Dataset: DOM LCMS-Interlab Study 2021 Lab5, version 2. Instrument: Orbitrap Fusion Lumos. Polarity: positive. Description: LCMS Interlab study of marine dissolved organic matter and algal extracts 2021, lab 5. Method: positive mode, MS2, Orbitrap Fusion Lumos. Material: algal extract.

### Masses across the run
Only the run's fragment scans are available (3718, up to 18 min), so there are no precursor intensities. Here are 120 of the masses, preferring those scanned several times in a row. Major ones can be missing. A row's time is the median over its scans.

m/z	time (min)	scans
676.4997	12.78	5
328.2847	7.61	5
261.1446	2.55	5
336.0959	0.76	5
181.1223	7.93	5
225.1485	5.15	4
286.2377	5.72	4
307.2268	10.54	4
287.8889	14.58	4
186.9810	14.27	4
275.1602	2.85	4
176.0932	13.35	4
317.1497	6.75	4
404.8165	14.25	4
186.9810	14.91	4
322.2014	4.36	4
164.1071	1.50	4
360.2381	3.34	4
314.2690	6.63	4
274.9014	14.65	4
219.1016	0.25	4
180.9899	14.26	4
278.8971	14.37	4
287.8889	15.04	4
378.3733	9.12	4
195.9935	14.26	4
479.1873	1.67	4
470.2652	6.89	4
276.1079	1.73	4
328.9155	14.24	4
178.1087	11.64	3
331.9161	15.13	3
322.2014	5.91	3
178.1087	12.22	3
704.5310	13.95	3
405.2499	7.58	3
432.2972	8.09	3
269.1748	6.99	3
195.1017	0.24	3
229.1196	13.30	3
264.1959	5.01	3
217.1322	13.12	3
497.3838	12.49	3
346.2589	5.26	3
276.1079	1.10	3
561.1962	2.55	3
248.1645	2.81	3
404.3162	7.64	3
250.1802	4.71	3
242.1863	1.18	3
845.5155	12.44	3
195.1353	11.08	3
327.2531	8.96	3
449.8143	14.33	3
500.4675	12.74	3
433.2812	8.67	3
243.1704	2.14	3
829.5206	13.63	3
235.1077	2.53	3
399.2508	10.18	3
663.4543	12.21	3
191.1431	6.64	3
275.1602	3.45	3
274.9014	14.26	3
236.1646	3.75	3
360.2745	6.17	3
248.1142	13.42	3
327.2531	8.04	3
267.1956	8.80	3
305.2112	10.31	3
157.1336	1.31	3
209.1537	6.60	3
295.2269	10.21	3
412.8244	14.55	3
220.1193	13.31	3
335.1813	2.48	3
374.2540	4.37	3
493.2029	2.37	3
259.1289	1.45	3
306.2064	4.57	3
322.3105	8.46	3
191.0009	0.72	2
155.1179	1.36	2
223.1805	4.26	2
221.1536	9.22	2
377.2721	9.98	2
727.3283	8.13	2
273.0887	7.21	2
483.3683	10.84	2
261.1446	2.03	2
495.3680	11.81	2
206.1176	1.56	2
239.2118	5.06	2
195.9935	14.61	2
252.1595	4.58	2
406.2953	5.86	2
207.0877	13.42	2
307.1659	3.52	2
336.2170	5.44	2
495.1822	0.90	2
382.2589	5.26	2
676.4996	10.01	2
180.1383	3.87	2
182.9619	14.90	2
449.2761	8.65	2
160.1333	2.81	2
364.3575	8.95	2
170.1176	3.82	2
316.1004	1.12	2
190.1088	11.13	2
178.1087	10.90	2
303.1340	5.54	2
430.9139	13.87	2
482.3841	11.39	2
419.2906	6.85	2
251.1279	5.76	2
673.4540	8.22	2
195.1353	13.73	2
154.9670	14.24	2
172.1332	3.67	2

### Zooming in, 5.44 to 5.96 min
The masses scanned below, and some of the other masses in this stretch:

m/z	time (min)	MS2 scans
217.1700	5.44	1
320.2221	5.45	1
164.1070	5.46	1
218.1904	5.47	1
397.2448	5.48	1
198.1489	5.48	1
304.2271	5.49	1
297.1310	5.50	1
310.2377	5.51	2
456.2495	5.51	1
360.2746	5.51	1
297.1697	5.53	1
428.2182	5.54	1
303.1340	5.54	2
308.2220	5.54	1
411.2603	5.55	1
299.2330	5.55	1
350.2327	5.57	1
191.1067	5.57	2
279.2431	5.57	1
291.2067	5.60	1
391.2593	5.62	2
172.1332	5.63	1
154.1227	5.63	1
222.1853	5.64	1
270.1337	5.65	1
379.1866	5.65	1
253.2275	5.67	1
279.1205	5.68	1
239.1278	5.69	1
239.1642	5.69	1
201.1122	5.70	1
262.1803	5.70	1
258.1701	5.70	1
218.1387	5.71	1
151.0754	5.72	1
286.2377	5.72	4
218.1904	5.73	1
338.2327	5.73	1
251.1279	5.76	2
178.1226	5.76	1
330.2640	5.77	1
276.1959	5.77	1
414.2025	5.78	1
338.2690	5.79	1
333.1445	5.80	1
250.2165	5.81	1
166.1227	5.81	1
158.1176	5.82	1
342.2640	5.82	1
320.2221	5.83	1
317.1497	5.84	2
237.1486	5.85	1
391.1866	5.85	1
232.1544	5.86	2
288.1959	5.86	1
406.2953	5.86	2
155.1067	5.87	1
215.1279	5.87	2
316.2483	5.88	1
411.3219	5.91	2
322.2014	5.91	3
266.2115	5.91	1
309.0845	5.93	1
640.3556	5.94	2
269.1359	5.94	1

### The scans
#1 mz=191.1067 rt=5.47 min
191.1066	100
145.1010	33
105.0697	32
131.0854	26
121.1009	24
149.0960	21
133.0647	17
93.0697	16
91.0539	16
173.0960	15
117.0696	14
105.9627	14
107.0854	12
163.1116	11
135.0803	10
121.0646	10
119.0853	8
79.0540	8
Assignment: Composition C12H15O2+; not identified further.
Peak assignments: 191.1066 C12H15O2+ precursor; 173.0960 C12H13O+; 163.1116 C11H15O+; 149.0960 C10H13O+; 145.1010 C11H13+; 135.0803 C9H11O+; 133.0647 C9H9O+; 131.0854 C10H11+; 121.1009 C9H13+; 121.0646 C8H9O+; 119.0853 C9H11+; 117.0696 C9H9+; 107.0854 C8H11+; 105.0697 C8H9+; 93.0697 C7H9+; 91.0539 C7H7+; 79.0540 C6H7+

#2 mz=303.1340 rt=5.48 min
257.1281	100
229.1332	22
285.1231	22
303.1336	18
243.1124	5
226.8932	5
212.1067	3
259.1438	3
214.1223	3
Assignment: Composition C16H19N2O4+; not identified further.
Peak assignments: 303.1336 C16H19N2O4+ precursor; 285.1231 C16H17N2O3+; 257.1281 C15H17N2O2+; 243.1124 C14H15N2O2+; 229.1332 C14H17N2O+

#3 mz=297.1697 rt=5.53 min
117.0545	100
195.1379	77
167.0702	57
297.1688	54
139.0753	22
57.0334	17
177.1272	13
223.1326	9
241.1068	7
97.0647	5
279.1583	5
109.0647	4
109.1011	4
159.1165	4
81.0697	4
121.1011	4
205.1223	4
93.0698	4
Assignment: Ion formula probably C16H25O5+.
Peak assignments: 297.1688 C16H25O5+ precursor; 279.1583 C16H23O4+; 241.1068 C12H17O5+; 223.1326 C13H19O3+; 195.1379 C12H19O2+; 177.1272 C12H17O+; 167.0702 C9H11O3+; 159.1165 C12H15+; 139.0753 C8H11O2+; 117.0545 C5H9O3+; 109.1011 C8H13+; 109.0647 C7H9O+; 97.0647 C6H9O+; 81.0697 C6H9+; 57.0334 C3H5O+

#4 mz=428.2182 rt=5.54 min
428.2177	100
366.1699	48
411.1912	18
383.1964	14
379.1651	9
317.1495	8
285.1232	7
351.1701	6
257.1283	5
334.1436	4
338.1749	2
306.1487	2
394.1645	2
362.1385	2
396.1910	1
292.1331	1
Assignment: Composition C23H30N3O5+; not identified further.
Peak assignments: 428.2177 C23H30N3O5+ precursor; 411.1912 C23H27N2O5+; 383.1964 C22H27N2O4+; 379.1651 C22H23N2O4+; 366.1699 C22H24NO4+; 351.1701 C21H23N2O3+; 338.1749 C21H24NO3+; 334.1436 C21H20NO3+; 317.1495 C17H21N2O4+; 306.1487 C20H20NO2+; 285.1232 C16H17N2O3+; 257.1283 C15H17N2O2+

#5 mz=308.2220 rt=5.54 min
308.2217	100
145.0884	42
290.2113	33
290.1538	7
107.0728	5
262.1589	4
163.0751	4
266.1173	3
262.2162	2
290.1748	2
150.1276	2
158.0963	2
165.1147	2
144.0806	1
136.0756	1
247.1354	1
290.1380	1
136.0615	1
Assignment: C18H30NO3+; most likely C18H29NO3 as [M+H]+. No structure assigned.
Peak assignments: 308.2217 C18H30NO3+ precursor; 290.2113 C18H28NO2+; 262.2162 C17H28NO+; 163.0751 C10H11O2+; 150.1276 C10H16N+; 145.0884 C10H11N+•; 107.0728 C7H9N+•

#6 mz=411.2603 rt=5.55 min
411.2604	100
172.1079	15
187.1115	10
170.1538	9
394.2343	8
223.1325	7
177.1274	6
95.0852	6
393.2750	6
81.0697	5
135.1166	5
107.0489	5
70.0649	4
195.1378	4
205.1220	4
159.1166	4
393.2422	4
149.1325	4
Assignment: Ion formula probably C20H35N4O5+.
Peak assignments: 411.2604 C20H35N4O5+ precursor; 223.1325 C13H19O3+; 205.1220 C13H17O2+; 195.1378 C12H19O2+; 187.1115 C13H15O+; 177.1274 C12H17O+; 172.1079 C7H14N3O2+; 170.1538 C10H20NO+; 159.1166 C12H15+; 149.1325 C11H17+; 135.1166 C10H15+; 107.0489 C7H7O+; 95.0852 C7H11+; 81.0697 C6H9+; 70.0649 C4H8N+

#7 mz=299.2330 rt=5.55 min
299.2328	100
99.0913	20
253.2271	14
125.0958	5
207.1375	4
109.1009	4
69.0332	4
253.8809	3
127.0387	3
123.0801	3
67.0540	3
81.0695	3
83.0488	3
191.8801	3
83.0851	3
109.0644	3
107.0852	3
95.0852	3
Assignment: C16H31N2O3+; most likely C16H30N2O3 as [M+H]+. No structure assigned.
Peak assignments: 299.2328 C16H31N2O3+ precursor; 253.2271 C15H29N2O+; 207.1375 C13H19O2+; 127.0387 C6H7O3+; 125.0958 C8H13O+; 123.0801 C8H11O+; 109.1009 C8H13+; 109.0644 C7H9O+; 107.0852 C8H11+; 99.0913 C5H11N2+; 95.0852 C7H11+; 83.0851 C6H11+; 83.0488 C5H7O+; 81.0695 C6H9+; 69.0332 C4H5O+; 67.0540 C5H7+

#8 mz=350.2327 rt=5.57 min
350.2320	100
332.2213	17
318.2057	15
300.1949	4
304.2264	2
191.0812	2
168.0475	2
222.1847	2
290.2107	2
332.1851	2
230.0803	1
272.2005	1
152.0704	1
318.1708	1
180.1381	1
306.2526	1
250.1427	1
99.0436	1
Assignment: Composition C20H32NO4+; not identified further.
Peak assignments: 350.2320 C20H32NO4+ precursor; 332.2213 C20H30NO3+; 318.2057 C19H28NO3+; 304.2264 C19H30NO2+; 300.1949 C19H26NO2+; 290.2107 C18H28NO2+; 272.2005 C18H26NO+; 250.1427 C14H20NO3+; 222.1847 C14H24NO+; 180.1381 C11H18NO+; 152.0704 C8H10NO2+; 99.0436 C5H7O2+

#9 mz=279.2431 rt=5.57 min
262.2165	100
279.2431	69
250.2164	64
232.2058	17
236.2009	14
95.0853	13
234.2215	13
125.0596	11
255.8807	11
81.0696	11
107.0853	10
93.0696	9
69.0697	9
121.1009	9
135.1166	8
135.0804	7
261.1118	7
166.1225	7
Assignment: Level 4: C17H30N2O | [M+H]+.
Peak assignments: 279.2431 C17H31N2O+ precursor; 262.2165 C17H28NO+; 250.2164 C16H28NO+; 236.2009 C15H26NO+; 234.2215 C16H28N+; 232.2058 C16H26N+; 166.1225 C10H16NO+; 135.1166 C10H15+; 135.0804 C9H11O+; 121.1009 C9H13+; 107.0853 C8H11+; 95.0853 C7H11+; 93.0696 C7H9+; 81.0696 C6H9+; 69.0697 C5H9+

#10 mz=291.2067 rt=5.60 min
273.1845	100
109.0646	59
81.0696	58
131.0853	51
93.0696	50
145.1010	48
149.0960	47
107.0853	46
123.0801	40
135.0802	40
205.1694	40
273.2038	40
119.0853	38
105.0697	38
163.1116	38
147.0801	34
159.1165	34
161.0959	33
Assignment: Fragments with one fitting formula: 163.1116 C11H15O+, 159.1165 C12H15+, 149.0960 C10H13O+, 145.1010 C11H13+, 135.0802 C9H11O+, 131.0853 C10H11+, 123.0801 C8H11O+, 119.0853 C9H11+, 109.0646 C7H9O+, 107.0853 C8H11+, 105.0697 C8H9+, 93.0696 C7H9+, 81.0696 C6H9+.

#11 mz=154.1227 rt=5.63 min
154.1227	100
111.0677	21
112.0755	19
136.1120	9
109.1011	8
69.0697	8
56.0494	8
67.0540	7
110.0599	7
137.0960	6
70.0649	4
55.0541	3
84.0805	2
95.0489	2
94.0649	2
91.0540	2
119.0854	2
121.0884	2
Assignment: Composition C9H16NO+; not identified further.
Peak assignments: 154.1227 C9H16NO+ precursor; 137.0960 C9H13O+; 136.1120 C9H14N+; 119.0854 C9H11+; 112.0755 C6H10NO+; 110.0599 C6H8NO+; 109.1011 C8H13+; 95.0489 C6H7O+; 94.0649 C6H8N+; 91.0540 C7H7+; 84.0805 C5H10N+; 70.0649 C4H8N+; 69.0697 C5H9+; 67.0540 C5H7+; 56.0494 C3H6N+; 55.0541 C4H7+

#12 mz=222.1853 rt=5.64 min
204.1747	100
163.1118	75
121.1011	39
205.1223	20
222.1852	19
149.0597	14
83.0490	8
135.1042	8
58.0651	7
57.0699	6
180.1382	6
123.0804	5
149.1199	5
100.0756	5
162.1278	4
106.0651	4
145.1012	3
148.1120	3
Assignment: C14H24NO+; most likely C14H23NO as [M+H]+. No structure assigned.
Peak assignments: 222.1852 C14H24NO+ precursor; 204.1747 C14H22N+; 180.1382 C11H18NO+; 163.1118 C11H15O+; 123.0804 C8H11O+; 121.1011 C9H13+; 100.0756 C5H10NO+; 83.0490 C5H7O+; 58.0651 C3H8N+; 57.0699 C4H9+

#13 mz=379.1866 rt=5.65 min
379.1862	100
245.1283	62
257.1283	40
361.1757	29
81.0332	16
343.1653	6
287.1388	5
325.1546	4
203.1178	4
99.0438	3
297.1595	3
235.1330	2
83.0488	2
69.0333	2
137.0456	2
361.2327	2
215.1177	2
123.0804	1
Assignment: C19H27N2O6+; most likely C19H26N2O6 as [M+H]+. No structure assigned.
Possible structures for C19H26N2O6 [M+H]+ (probability): Cc1cc2c3c(c1C)C(C)CCn3c(=O)c(=O)n2CC(O)C(O)C(O)CO 43%; CC(O)C(O)C(O)C(O)C1N2CC3(C)CN1CC1(C=C(C=O)C(=O)C=C31)C2 (in silico) 5%; something else 52%
Peak assignments: 379.1862 C19H27N2O6+ precursor; 361.1757 C19H25N2O5+; 343.1653 C19H23N2O4+; 325.1546 C19H21N2O3+; 297.1595 C18H21N2O2+; 287.1388 C16H19N2O3+; 257.1283 C15H17N2O2+; 245.1283 C14H17N2O2+; 203.1178 C12H15N2O+; 99.0438 C5H7O2+; 81.0332 C5H5O+

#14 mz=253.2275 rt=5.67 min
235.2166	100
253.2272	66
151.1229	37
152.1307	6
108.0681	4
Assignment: C15H29N2O+; most likely C15H28N2O as [M+H]+. No structure assigned.
Peak assignments: 253.2272 C15H29N2O+ precursor; 235.2166 C15H27N2+; 151.1229 C9H15N2+

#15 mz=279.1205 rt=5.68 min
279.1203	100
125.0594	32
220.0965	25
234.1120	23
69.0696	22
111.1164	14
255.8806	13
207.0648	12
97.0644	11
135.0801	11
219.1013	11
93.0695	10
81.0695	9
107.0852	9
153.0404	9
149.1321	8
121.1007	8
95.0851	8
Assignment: Composition C13H20NaO5+; not identified further. Another ion of the same compound would help confirm this.
Peak assignments: 279.1203 C13H20NaO5+ precursor; 219.1013 C13H15O3+; 149.1321 C11H17+; 135.0801 C9H11O+; 125.0594 C7H9O2+; 121.1007 C9H13+; 111.1164 C8H15+; 107.0852 C8H11+; 97.0644 C6H9O+; 95.0851 C7H11+; 93.0695 C7H9+; 81.0695 C6H9+; 69.0696 C5H9+

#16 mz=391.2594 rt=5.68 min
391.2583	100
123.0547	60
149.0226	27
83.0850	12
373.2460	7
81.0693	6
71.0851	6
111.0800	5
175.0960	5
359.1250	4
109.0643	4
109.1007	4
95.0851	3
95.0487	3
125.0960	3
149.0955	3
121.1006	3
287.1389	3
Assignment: C22H35N2O4+; most likely C22H34N2O4 as [M+H]+. No structure assigned.
Peak assignments: 391.2583 C22H35N2O4+ precursor; 175.0960 C8H15O4+; 149.0955 C10H13O+; 149.0226 C8H5O3+; 125.0960 C8H13O+; 123.0547 C6H7N2O+; 121.1006 C9H13+; 111.0800 C7H11O+; 109.1007 C8H13+; 109.0643 C7H9O+; 95.0851 C7H11+; 95.0487 C6H7O+; 83.0850 C6H11+; 81.0693 C6H9+; 71.0851 C5H11+

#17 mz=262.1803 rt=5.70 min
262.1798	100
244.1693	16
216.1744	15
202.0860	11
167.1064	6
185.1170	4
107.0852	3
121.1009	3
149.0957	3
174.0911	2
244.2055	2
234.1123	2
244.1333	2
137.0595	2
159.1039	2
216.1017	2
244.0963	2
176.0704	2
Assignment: Composition C16H24NO2+; not identified further.
Peak assignments: 262.1798 C16H24NO2+ precursor; 244.1693 C16H22NO+; 216.1744 C15H22N+; 176.0704 C10H10NO2+; 174.0911 C11H12NO+; 167.1064 C10H15O2+; 159.1039 C11H13N+•; 149.0957 C10H13O+; 137.0595 C8H9O2+; 121.1009 C9H13+; 107.0852 C8H11+

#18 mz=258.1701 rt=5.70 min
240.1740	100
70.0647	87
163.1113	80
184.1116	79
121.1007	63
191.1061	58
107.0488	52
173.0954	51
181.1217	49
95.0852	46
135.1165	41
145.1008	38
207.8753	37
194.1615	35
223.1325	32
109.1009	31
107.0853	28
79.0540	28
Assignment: Ion formula probably C13H24NO4+.
Peak assignments: 223.1325 C13H19O3+; 191.1061 C12H15O2+; 181.1217 C11H17O2+; 173.0954 C12H13O+; 163.1113 C11H15O+; 145.1008 C11H13+; 135.1165 C10H15+; 121.1007 C9H13+; 109.1009 C8H13+; 107.0853 C8H11+; 107.0488 C7H7O+; 95.0852 C7H11+; 79.0540 C6H7+; 70.0647 C4H8N+

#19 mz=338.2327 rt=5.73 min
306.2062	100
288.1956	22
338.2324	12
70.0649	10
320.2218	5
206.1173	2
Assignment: [M+H]+ of C19H31NO4; best candidate, uncertain: CCCCCC(O)C=Cc1ocnc1CCCCCCC(=O)OC.
Possible structures for C19H31NO4 [M+H]+ (probability): CCCCCC(O)C=Cc1ocnc1CCCCCCC(=O)OC 51%; something else 49%
Peak assignments: 338.2324 C19H32NO4+ precursor; 320.2218 C19H30NO3+; 306.2062 C18H28NO3+; 288.1956 C18H26NO2+; 70.0649 C4H8N+

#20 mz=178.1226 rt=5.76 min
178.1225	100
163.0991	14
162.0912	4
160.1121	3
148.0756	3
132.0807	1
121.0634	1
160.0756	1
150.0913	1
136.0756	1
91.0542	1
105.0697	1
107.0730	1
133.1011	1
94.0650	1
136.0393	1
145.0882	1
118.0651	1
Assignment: C11H16NO+; most likely C11H15NO as [M+H]+. No structure assigned.
Peak assignments: 178.1225 C11H16NO+ precursor; 163.0991 C10H13NO+•; 162.0912 C10H12NO+; 160.1121 C11H14N+; 150.0913 C9H12NO+; 148.0756 C9H10NO+; 136.0756 C8H10NO+; 133.1011 C10H13+; 132.0807 C9H10N+; 118.0651 C8H8N+; 105.0697 C8H9+; 94.0650 C6H8N+; 91.0542 C7H7+

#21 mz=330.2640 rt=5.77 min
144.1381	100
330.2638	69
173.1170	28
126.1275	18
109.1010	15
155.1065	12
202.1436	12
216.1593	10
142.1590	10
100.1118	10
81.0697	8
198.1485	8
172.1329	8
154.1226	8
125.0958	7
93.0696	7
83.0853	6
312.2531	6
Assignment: Composition C18H36NO4+; not identified further.
Peak assignments: 330.2638 C18H36NO4+ precursor; 312.2531 C18H34NO3+; 216.1593 C11H22NO3+; 202.1436 C10H20NO3+; 198.1485 C11H20NO2+; 173.1170 C9H17O3+; 172.1329 C9H18NO2+; 155.1065 C9H15O2+; 154.1226 C9H16NO+; 144.1381 C8H18NO+; 142.1590 C9H20N+; 126.1275 C8H16N+; 125.0958 C8H13O+; 109.1010 C8H13+; 100.1118 C6H14N+; 93.0696 C7H9+; 83.0853 C6H11+; 81.0697 C6H9+

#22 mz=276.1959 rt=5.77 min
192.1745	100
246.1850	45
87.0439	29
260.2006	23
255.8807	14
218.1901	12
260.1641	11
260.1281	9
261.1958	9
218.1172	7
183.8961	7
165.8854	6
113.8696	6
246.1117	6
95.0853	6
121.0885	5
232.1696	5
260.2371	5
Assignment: C17H26NO2+; most likely C17H25NO2 as [M+H]+. No structure assigned.
Peak assignments: 260.1641 C16H22NO2+; 246.1850 C16H24NO+; 232.1696 C15H22NO+; 218.1901 C15H24N+; 218.1172 C13H16NO2+; 192.1745 C13H22N+; 95.0853 C7H11+; 87.0439 C4H7O2+

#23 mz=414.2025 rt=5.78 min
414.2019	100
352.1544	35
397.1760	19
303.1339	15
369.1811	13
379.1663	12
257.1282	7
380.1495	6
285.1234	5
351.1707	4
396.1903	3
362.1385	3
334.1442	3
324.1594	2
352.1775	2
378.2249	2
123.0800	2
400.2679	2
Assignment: Composition C22H28N3O5+; not identified further.
Peak assignments: 414.2019 C22H28N3O5+ precursor; 397.1760 C22H25N2O5+; 396.1903 C22H26N3O4+; 352.1544 C21H22NO4+; 324.1594 C20H22NO3+; 303.1339 C16H19N2O4+; 285.1234 C16H17N2O3+; 257.1282 C15H17N2O2+; 123.0800 C8H11O+

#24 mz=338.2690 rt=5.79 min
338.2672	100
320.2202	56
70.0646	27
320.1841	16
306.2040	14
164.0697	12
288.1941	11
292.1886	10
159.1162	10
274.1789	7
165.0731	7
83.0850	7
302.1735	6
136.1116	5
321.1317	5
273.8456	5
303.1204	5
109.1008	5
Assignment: Ion formula probably C20H36NO3+.

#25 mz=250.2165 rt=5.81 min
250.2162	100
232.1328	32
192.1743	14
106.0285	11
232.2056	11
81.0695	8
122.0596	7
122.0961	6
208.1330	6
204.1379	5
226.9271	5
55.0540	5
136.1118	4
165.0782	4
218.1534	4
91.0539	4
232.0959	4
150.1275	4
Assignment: Ion formula probably C16H28NO+.

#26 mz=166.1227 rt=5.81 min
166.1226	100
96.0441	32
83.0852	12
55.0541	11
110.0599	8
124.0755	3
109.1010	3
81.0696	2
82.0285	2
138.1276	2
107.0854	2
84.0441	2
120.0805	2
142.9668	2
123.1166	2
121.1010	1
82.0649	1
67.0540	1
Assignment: Composition C10H16NO+; not identified further.
Peak assignments: 166.1226 C10H16NO+ precursor; 138.1276 C9H16N+; 124.0755 C7H10NO+; 123.1166 C9H15+; 121.1010 C9H13+; 120.0805 C8H10N+; 110.0599 C6H8NO+; 109.1010 C8H13+; 107.0854 C8H11+; 96.0441 C5H6NO+; 84.0441 C4H6NO+; 83.0852 C6H11+; 82.0649 C5H8N+; 82.0285 C4H4NO+; 81.0696 C6H9+; 67.0540 C5H7+; 55.0541 C4H7+

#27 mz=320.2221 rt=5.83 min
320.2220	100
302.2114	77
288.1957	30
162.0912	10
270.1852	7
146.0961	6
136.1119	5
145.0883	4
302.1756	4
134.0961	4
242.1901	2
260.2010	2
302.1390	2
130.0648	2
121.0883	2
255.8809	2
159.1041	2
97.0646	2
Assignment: Composition C19H30NO3+; not identified further.
Peak assignments: 320.2220 C19H30NO3+ precursor; 302.2114 C19H28NO2+; 288.1957 C18H26NO2+; 270.1852 C18H24NO+; 162.0912 C10H12NO+; 146.0961 C10H12N+; 136.1119 C9H14N+; 134.0961 C9H12N+

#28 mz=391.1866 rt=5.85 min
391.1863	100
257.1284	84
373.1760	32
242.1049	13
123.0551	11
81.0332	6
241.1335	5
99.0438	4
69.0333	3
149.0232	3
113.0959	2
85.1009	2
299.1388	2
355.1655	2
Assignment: C20H27N2O6+; most likely C20H26N2O6 as [M+H]+. No structure assigned.
Peak assignments: 391.1863 C20H27N2O6+ precursor; 373.1760 C20H25N2O5+; 257.1284 C15H17N2O2+; 242.1049 C14H14N2O2+•; 241.1335 C15H17N2O+; 123.0551 C6H7N2O+; 99.0438 C5H7O2+; 81.0332 C5H5O+

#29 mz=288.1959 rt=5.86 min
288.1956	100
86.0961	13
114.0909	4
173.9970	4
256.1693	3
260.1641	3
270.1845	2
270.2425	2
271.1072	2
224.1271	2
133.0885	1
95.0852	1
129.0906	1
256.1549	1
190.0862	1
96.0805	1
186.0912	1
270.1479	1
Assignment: Composition C18H26NO2+; not identified further.
Peak assignments: 288.1956 C18H26NO2+ precursor; 270.1845 C18H24NO+; 260.1641 C16H22NO2+; 256.1693 C17H22NO+; 190.0862 C11H12NO2+; 186.0912 C12H12NO+; 129.0906 C7H13O2+; 114.0909 C6H12NO+; 96.0805 C6H10N+; 95.0852 C7H11+; 86.0961 C5H12N+

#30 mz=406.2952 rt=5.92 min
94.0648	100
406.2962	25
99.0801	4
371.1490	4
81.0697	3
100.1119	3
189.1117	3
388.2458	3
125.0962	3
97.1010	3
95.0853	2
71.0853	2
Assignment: Ion formula probably C24H40NO4+.
Peak assignments: 406.2962 C24H40NO4+ precursor; 94.0648 C6H8N+

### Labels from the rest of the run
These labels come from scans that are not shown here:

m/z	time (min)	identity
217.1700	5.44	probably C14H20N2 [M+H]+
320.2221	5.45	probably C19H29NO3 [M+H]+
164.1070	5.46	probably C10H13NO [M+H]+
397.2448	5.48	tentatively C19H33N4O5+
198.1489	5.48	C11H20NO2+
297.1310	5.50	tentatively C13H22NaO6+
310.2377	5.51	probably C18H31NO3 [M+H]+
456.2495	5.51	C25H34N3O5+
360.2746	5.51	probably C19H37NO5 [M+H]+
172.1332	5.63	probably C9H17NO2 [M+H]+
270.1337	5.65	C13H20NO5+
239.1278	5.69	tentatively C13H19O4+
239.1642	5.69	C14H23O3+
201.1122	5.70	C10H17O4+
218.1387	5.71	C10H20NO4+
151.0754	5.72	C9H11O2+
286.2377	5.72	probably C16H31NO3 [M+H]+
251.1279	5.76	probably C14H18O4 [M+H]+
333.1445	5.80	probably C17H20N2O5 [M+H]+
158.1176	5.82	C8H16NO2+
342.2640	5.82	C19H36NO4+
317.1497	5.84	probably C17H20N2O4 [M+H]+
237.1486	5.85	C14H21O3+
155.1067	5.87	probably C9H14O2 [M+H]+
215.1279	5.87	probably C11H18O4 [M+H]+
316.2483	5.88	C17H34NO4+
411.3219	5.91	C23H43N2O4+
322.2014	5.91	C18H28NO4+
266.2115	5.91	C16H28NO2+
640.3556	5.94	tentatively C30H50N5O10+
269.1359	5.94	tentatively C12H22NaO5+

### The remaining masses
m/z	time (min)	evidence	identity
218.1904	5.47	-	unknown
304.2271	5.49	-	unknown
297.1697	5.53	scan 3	tentatively C16H25O5+
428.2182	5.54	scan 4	C23H30N3O5+
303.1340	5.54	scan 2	C16H19N2O4+
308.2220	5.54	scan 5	probably C18H29NO3 [M+H]+
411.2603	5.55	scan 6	tentatively C20H35N4O5+
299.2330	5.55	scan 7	probably C16H30N2O3 [M+H]+
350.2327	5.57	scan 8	C20H32NO4+
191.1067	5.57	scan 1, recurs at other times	C12H15O2+ (perhaps background, or a peak's tail)
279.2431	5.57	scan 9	probably C17H30N2O [M+H]+
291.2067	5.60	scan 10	unknown
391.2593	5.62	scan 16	probably C22H34N2O4 [M+H]+
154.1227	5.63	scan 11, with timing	probably [M+H-H2O]+ of the molecule that gives 172.1332 (C9H17NO2)
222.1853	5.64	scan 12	probably C14H23NO [M+H]+
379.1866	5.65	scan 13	probably C19H26N2O6 [M+H]+
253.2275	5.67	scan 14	probably C15H28N2O [M+H]+
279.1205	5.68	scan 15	probably C13H20NaO5+
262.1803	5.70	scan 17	C16H24NO2+
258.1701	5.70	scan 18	tentatively C13H24NO4+
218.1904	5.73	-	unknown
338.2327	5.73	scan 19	tentatively CCCCCC(O)C=Cc1ocnc1CCCCCCC(=O)OC, C19H31NO4 [M+H]+
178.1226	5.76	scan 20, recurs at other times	probably C11H15NO [M+H]+ (perhaps background, or a peak's tail)
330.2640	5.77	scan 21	C18H36NO4+
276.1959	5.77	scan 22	probably C17H25NO2 [M+H]+
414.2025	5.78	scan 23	C22H28N3O5+
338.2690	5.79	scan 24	tentatively C20H36NO3+
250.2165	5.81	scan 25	tentatively C16H28NO+
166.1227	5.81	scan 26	C10H16NO+
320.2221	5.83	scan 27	C19H30NO3+
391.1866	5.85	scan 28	probably C20H26N2O6 [M+H]+
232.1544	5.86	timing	probably [M+NH4]+ of the molecule that gives 215.1279 (C11H18O4)
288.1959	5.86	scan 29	C18H26NO2+
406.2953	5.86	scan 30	tentatively C24H40NO4+
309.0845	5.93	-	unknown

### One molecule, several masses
- At 5.63 min, 2 masses probably come from one molecule, C9H17NO2: 172.1332 [M+H]+ and 154.1227 [M+H-H2O]+.
- At 5.87 min, 2 masses probably come from one molecule, C11H18O4: 215.1279 [M+H]+ and 232.1544 [M+NH4]+.